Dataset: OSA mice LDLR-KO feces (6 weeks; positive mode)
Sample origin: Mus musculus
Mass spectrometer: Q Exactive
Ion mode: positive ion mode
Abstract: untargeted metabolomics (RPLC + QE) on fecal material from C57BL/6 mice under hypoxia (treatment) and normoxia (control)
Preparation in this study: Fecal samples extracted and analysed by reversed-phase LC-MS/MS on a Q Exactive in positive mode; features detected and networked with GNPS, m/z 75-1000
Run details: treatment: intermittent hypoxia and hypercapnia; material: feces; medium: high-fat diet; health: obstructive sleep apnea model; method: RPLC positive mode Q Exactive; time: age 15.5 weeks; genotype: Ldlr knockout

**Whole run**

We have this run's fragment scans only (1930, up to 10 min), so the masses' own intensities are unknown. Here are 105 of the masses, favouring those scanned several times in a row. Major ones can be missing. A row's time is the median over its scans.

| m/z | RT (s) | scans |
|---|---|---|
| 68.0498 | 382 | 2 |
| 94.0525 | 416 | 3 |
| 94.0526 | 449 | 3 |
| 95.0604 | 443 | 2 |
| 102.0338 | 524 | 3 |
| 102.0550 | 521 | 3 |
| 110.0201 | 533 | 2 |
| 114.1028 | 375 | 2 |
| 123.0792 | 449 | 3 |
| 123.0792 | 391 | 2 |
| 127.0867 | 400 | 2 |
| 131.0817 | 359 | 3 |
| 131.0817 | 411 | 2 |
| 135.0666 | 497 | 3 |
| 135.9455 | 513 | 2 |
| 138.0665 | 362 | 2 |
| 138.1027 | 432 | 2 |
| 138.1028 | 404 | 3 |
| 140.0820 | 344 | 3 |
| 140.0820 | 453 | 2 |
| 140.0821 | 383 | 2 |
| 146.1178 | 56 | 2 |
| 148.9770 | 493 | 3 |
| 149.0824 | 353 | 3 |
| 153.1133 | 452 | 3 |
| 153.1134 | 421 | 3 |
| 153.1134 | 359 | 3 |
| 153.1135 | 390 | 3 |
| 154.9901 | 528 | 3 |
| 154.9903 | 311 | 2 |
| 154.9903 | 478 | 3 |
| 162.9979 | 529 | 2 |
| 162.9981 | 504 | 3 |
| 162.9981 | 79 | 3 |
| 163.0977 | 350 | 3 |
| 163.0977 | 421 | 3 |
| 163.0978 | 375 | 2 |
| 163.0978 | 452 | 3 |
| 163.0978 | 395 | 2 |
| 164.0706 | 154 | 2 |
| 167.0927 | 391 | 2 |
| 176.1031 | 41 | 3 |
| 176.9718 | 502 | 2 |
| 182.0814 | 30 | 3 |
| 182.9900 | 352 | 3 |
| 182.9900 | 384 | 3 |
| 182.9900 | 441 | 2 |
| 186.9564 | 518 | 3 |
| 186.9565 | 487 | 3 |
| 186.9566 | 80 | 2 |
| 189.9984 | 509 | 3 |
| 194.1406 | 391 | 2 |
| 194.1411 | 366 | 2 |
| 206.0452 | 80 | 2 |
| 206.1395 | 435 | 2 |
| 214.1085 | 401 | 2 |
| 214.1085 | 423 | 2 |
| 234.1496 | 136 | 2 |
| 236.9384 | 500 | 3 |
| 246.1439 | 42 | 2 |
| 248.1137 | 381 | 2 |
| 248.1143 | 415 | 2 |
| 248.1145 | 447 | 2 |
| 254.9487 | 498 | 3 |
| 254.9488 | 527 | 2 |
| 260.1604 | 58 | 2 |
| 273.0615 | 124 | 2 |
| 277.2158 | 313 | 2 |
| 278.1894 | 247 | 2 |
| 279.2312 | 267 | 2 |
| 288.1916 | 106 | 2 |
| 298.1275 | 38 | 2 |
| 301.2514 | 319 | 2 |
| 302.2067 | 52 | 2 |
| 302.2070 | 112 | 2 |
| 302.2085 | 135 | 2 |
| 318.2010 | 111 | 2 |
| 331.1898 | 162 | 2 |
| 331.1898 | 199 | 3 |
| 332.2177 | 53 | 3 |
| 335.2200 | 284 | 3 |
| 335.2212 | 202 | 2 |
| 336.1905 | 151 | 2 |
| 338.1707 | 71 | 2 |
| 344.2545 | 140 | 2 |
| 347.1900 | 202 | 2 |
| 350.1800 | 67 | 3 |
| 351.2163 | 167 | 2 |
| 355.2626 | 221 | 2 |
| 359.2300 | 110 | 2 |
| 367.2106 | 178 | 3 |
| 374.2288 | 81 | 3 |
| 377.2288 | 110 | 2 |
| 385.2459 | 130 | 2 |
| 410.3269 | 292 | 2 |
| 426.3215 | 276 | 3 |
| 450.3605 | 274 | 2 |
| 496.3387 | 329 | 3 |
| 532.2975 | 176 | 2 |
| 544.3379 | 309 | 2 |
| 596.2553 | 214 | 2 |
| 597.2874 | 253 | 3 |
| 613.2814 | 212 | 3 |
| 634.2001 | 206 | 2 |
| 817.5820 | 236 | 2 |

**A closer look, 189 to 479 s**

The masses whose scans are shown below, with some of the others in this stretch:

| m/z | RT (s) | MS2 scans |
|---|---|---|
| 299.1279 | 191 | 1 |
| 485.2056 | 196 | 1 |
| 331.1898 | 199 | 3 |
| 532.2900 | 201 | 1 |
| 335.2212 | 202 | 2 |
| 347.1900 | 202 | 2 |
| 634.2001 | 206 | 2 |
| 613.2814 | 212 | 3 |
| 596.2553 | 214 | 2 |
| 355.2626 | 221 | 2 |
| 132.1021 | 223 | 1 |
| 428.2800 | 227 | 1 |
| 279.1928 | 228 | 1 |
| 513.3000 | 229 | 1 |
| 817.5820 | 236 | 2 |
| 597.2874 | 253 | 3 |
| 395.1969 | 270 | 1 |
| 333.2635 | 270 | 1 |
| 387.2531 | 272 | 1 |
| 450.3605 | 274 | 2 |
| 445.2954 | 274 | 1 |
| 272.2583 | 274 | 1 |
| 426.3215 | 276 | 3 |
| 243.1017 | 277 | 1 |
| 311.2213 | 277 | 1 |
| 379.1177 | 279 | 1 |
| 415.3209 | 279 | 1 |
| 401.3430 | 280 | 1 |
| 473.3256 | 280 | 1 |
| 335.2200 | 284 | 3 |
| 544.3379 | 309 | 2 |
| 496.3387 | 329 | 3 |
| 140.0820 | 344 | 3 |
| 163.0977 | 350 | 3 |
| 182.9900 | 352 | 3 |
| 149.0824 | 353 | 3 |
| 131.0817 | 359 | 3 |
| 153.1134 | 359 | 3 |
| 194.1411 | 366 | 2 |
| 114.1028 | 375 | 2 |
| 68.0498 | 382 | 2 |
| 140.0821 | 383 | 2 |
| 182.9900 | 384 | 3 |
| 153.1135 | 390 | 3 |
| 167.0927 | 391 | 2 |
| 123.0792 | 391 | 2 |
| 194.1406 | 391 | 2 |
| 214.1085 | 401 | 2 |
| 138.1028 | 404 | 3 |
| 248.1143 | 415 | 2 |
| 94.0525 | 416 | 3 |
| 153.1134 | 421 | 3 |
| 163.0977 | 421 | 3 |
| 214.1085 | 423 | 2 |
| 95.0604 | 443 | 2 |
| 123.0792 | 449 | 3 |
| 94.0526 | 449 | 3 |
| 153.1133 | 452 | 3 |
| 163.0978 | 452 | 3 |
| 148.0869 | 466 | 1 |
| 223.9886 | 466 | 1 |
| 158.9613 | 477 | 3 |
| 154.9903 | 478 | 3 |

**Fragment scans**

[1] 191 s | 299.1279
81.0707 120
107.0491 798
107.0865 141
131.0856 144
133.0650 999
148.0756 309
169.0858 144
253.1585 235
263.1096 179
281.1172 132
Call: Precursor loses H2O to 281.1172. Fragments: 169.0858 C9H13O3+, 133.0650 C9H9O+, 107.0491 C7H7O+. [M+H]+ of C18H18O4; a weak lead is Enterolactone, O=C1OCC(Cc2cccc(O)c2)C1Cc1cccc(O)c1 or something close to it. Estimated probability 0.56.
Possible structures for C18H18O4 [M+H]+ (probability): 0.26 Enterolactone, O=C1OCC(Cc2cccc(O)c2)C1Cc1cccc(O)c1; 0.06 3,4-bis[(4-hydroxyphenyl)methyl]oxolan-2-one, O=C1OCC(Cc2ccc(O)cc2)C1Cc1ccc(O)cc1; 0.03 O=C1OCC(Cc2ccccc2O)C1Cc1cccc(O)c1 (in silico); 0.65 not listed

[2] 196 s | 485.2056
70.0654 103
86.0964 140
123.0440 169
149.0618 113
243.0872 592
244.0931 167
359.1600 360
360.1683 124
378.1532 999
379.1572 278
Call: Small ions: 86.0964 C5H12N+, 70.0654 C4H8N+.

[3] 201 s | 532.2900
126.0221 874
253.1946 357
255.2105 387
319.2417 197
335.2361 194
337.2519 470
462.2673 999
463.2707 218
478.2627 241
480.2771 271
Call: Peaks explained: 337.2519 C24H33O+, 255.2105 C19H27+, 126.0221 C2H8NO3S+. Ion C26H46NO8S+, likely [M+H]+ of C26H45NO8S; structure open. Estimated probability 0.94. Likely class: Steroids and steroid derivatives.

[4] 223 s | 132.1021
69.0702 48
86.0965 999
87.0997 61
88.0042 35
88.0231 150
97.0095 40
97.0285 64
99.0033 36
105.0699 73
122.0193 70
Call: Precursor loses CH2O2 to 86.0965. Peaks explained: 86.0965 C5H12N+, 69.0702 C5H9+. [M+H]+ of C6H13NO2; a weak lead is Leucine, CC(C)CC(N)C(=O)O or something close to it. Estimated probability 0.50. Likely class: Carboxylic acids and derivatives.

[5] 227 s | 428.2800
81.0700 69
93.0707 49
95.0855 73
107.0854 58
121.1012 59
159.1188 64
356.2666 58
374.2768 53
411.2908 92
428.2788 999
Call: Best ion formula, uncertain: C26H38NO4+. This ion alone may not settle the call.

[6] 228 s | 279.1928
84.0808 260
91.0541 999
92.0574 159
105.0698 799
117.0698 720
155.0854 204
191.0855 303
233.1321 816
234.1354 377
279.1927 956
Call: Best ion formula, uncertain: C20H24N+. What was isolated is the M+1 isotope of that ion. Estimated probability 0.76.

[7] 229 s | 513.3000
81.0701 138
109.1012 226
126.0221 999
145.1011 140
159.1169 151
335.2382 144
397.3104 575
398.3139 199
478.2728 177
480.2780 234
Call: Best ion formula, uncertain: C26H45N2O6S+. This ion alone may not settle the call. Estimated probability 0.84.

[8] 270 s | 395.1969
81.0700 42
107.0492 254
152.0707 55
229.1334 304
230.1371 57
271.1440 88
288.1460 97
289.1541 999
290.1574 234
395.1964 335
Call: Assigned ions: 289.1541 C16H21N2O3+, 229.1334 C14H17N2O+. Ion C23H27N2O4+, likely [M+H]+ of C23H26N2O4; structure open. Estimated probability 0.96.

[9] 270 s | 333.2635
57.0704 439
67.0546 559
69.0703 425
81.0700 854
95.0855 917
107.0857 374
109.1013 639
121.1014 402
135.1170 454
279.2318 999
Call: Fragments: 279.2318 C18H31O2+, 109.1013 C8H13+, 95.0855 C7H11+, 81.0700 C6H9+. Ion C18H37O5+, likely [M+H]+ of C18H36O5; structure open. Estimated probability 0.95. Likely class: Fatty Acyls.
Possible structures for C18H36O5 [M+H]+ (probability): 0.05 CCCCCC(O)C(O)CC(O)CCCCCCCCC(=O)O (in silico); 0.04 9,10,13-trihydroxystearic acid, CCCCCC(O)CCC(O)C(O)CCCCCCCC(=O)O; 0.03 9,12,13-trihydroxyoctadecanoic acid, CCCCCC(O)C(O)CCC(O)CCCCCCCC(=O)O (in silico); 0.88 not listed

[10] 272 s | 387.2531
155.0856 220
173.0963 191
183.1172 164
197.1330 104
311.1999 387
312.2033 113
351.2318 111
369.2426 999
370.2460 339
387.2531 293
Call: Peaks explained: 369.2426 C24H33O3+, 311.1999 C21H27O2+, 155.0856 C12H11+. The ion is C24H35O4+. Estimated probability 1.00. Likely class: Steroids and steroid derivatives.
Possible structures (probability): 0.30 12alpha-hydroxy-3-oxochola-4,6-dien-24-oate, CC(CCC(=O)O)C1CCC2C3C=CC4=CC(=O)CCC4(C)C3CC(O)C12C as [M+H]+; 0.05 7alpha,12alpha-dihydroxy-3-oxochol-4-en-24-oate, CC(CCC(=O)O)C1CCC2C3C(O)CC4=CC(=O)CCC4(C)C3CC(O)C12C as [M+H-H2O]+; 0.65 not listed

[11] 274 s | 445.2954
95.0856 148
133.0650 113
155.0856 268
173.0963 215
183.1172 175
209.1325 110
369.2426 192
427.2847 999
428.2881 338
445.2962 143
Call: Assigned product ions: 427.2847 C27H39O4+, 369.2426 C24H33O3+, 173.0963 C12H13O+, 155.0856 C12H11+. The ion is C27H41O5+. Estimated probability 1.00. Likely class: Steroids and steroid derivatives.

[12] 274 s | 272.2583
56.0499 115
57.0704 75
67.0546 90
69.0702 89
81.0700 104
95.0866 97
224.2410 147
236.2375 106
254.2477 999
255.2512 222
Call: Assigned ions: 254.2477 C16H32NO+, 236.2375 C16H30N+, 81.0700 C6H9+, 56.0499 C3H6N+. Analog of SPB 17:1;O2; mass difference -14.0157, -CH2. So [M+H]+ of C16H33NO2. The link is tentative.

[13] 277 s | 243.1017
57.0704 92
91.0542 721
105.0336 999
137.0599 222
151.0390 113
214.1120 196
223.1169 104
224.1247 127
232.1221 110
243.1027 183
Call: Peaks explained: 151.0390 C8H7O3+, 137.0599 C8H9O2+, 105.0336 C7H5O+, 91.0542 C7H7+. Ion C15H15O3+, likely [M+H]+ of C15H14O3; structure open. Estimated probability 0.92.

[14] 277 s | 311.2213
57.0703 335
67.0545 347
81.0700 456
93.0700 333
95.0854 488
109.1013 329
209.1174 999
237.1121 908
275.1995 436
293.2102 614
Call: The ion is C18H31O4+. Estimated probability 1.00.

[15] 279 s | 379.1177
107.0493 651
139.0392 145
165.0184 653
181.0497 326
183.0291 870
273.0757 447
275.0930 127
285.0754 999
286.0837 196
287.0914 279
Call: Ion C22H19O6+, likely [M+H]+ of C22H18O6; structure open. Estimated probability 0.96. Likely class: Diarylheptanoids.
Possible structures for C22H18O6 [M+H]+ (probability): 0.13 Phelligrin A, O=C1CC(c2ccc(O)cc2)Oc2cc(O)c(Cc3ccccc3O)c(O)c21; 0.04 O=C1CC(c2ccc(O)cc2)Oc2c(Cc3ccccc3O)c(O)cc(O)c21 (in silico); 0.83 not listed

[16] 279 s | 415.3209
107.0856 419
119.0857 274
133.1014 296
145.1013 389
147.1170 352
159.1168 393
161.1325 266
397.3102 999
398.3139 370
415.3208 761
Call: Peaks explained: 397.3102 C27H41O2+, 159.1168 C12H15+, 107.0856 C8H11+. The ion is C27H43O3+. Estimated probability 1.00. Likely class: Steroids and steroid derivatives.

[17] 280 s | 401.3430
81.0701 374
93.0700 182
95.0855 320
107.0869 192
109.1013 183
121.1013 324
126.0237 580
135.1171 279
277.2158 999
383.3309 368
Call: Peaks explained: 383.3309 C27H43O+, 277.2158 C18H29O2+, 135.1171 C10H15+, 121.1013 C9H13+, 95.0855 C7H11+, 81.0701 C6H9+. The ion is C27H45O2+. Estimated probability 1.00.

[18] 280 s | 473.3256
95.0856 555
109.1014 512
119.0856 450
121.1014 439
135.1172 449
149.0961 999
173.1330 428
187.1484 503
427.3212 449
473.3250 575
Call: Assigned product ions: 149.0961 C10H13O+, 95.0856 C7H11+. Level 3: related to the [M+H]+ ion of Platanic acid, CC(=O)C1CCC2(C(=O)O)CCC3(C)C(CCC4C5(C)CCC(O)C(C)(C)C5CCC43C)C12, with +O -H2 (+13.9793 Da). Formula C29H44O5, [M+H]+. Reads as CH2 oxidized to a carbonyl. The formula is firmer than the structure.

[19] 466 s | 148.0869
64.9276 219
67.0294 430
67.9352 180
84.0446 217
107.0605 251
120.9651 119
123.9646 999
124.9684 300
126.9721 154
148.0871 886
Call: Best ion formula, uncertain: C8H10N3+. This scan alone may not settle the call. Some main peaks are unassigned, so the spectrum may be mixed.

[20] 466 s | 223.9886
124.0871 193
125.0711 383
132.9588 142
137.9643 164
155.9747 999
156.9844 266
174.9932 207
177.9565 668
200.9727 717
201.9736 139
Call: Reads as inorganic or metal-containing ion. Estimated probability 0.80.

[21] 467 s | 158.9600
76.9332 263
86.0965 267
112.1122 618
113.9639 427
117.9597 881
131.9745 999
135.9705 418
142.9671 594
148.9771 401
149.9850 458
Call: Reads as inorganic or metal-containing ion. This scan alone may not settle the call. Estimated probability 0.74.

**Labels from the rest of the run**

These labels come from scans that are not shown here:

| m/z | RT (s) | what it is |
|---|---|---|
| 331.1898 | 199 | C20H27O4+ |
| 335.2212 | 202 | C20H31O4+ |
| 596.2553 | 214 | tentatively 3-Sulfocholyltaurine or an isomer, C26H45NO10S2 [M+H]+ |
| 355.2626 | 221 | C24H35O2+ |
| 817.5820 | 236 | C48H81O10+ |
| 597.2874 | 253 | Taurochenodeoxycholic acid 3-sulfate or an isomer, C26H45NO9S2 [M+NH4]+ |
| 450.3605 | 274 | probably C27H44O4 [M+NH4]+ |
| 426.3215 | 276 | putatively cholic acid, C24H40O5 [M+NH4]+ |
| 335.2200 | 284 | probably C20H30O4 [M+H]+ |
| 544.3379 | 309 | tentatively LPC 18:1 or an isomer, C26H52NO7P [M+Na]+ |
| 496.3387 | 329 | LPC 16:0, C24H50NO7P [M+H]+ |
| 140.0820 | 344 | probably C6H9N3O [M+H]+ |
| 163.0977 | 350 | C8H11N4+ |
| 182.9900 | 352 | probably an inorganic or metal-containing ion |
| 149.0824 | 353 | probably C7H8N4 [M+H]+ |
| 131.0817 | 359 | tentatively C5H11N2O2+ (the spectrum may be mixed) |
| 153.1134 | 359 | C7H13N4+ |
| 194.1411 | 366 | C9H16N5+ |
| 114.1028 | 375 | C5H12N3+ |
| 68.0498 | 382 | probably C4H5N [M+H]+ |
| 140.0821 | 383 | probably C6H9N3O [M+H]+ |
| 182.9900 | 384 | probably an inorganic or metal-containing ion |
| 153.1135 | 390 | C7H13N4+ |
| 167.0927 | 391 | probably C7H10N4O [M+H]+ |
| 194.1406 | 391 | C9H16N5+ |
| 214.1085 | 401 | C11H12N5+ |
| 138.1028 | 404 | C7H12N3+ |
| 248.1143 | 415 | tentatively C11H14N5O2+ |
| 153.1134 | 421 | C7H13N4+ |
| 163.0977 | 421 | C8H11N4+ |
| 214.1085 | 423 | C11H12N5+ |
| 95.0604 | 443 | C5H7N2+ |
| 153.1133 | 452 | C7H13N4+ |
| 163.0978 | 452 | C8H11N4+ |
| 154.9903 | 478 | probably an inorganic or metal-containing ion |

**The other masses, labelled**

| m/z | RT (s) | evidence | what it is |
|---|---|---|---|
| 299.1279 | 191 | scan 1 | tentatively Enterolactone or an isomer, C18H18O4 [M+H]+ |
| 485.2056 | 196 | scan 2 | no label |
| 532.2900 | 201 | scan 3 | probably C26H45NO8S [M+H]+ |
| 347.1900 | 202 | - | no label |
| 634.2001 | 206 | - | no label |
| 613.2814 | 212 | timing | probably [M+NH4]+ of the molecule that gives 596.2553 (tentatively 3-Sulfocholyltaurine or an isomer) |
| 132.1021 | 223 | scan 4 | tentatively Leucine or an isomer, C6H13NO2 [M+H]+ |
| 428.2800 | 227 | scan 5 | tentatively C26H38NO4+ |
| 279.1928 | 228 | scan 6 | perhaps an isotope peak of C20H24N+ |
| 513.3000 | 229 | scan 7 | tentatively C26H45N2O6S+ |
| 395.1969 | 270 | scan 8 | probably C23H26N2O4 [M+H]+ |
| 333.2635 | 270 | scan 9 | probably C18H36O5 [M+H]+ |
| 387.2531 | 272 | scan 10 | C24H35O4+ |
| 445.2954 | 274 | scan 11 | C27H41O5+ |
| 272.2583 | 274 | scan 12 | probably C16H33NO2 [M+H]+ |
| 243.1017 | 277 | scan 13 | probably C15H14O3 [M+H]+ |
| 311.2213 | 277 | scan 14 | C18H31O4+ |
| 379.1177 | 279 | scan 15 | probably C22H18O6 [M+H]+ |
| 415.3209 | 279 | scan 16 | C27H43O3+ |
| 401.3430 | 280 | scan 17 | C27H45O2+ |
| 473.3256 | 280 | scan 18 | probably C29H44O5 [M+H]+ |
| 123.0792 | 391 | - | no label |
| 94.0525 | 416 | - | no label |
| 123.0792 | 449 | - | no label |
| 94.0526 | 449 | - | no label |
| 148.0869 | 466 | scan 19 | tentatively C8H10N3+ (the spectrum may be mixed) |
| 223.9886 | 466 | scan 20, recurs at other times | probably an inorganic or metal-containing ion (perhaps background, or a peak's tail) |
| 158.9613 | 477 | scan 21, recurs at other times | probably an inorganic or metal-containing ion (perhaps background, or a peak's tail) |

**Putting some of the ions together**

- At 214 s, 2 masses probably come from one molecule, tentatively 3-Sulfocholyltaurine or an isomer (C26H45NO10S2): 596.2553 [M+H]+ and 613.2814 [M+NH4]+.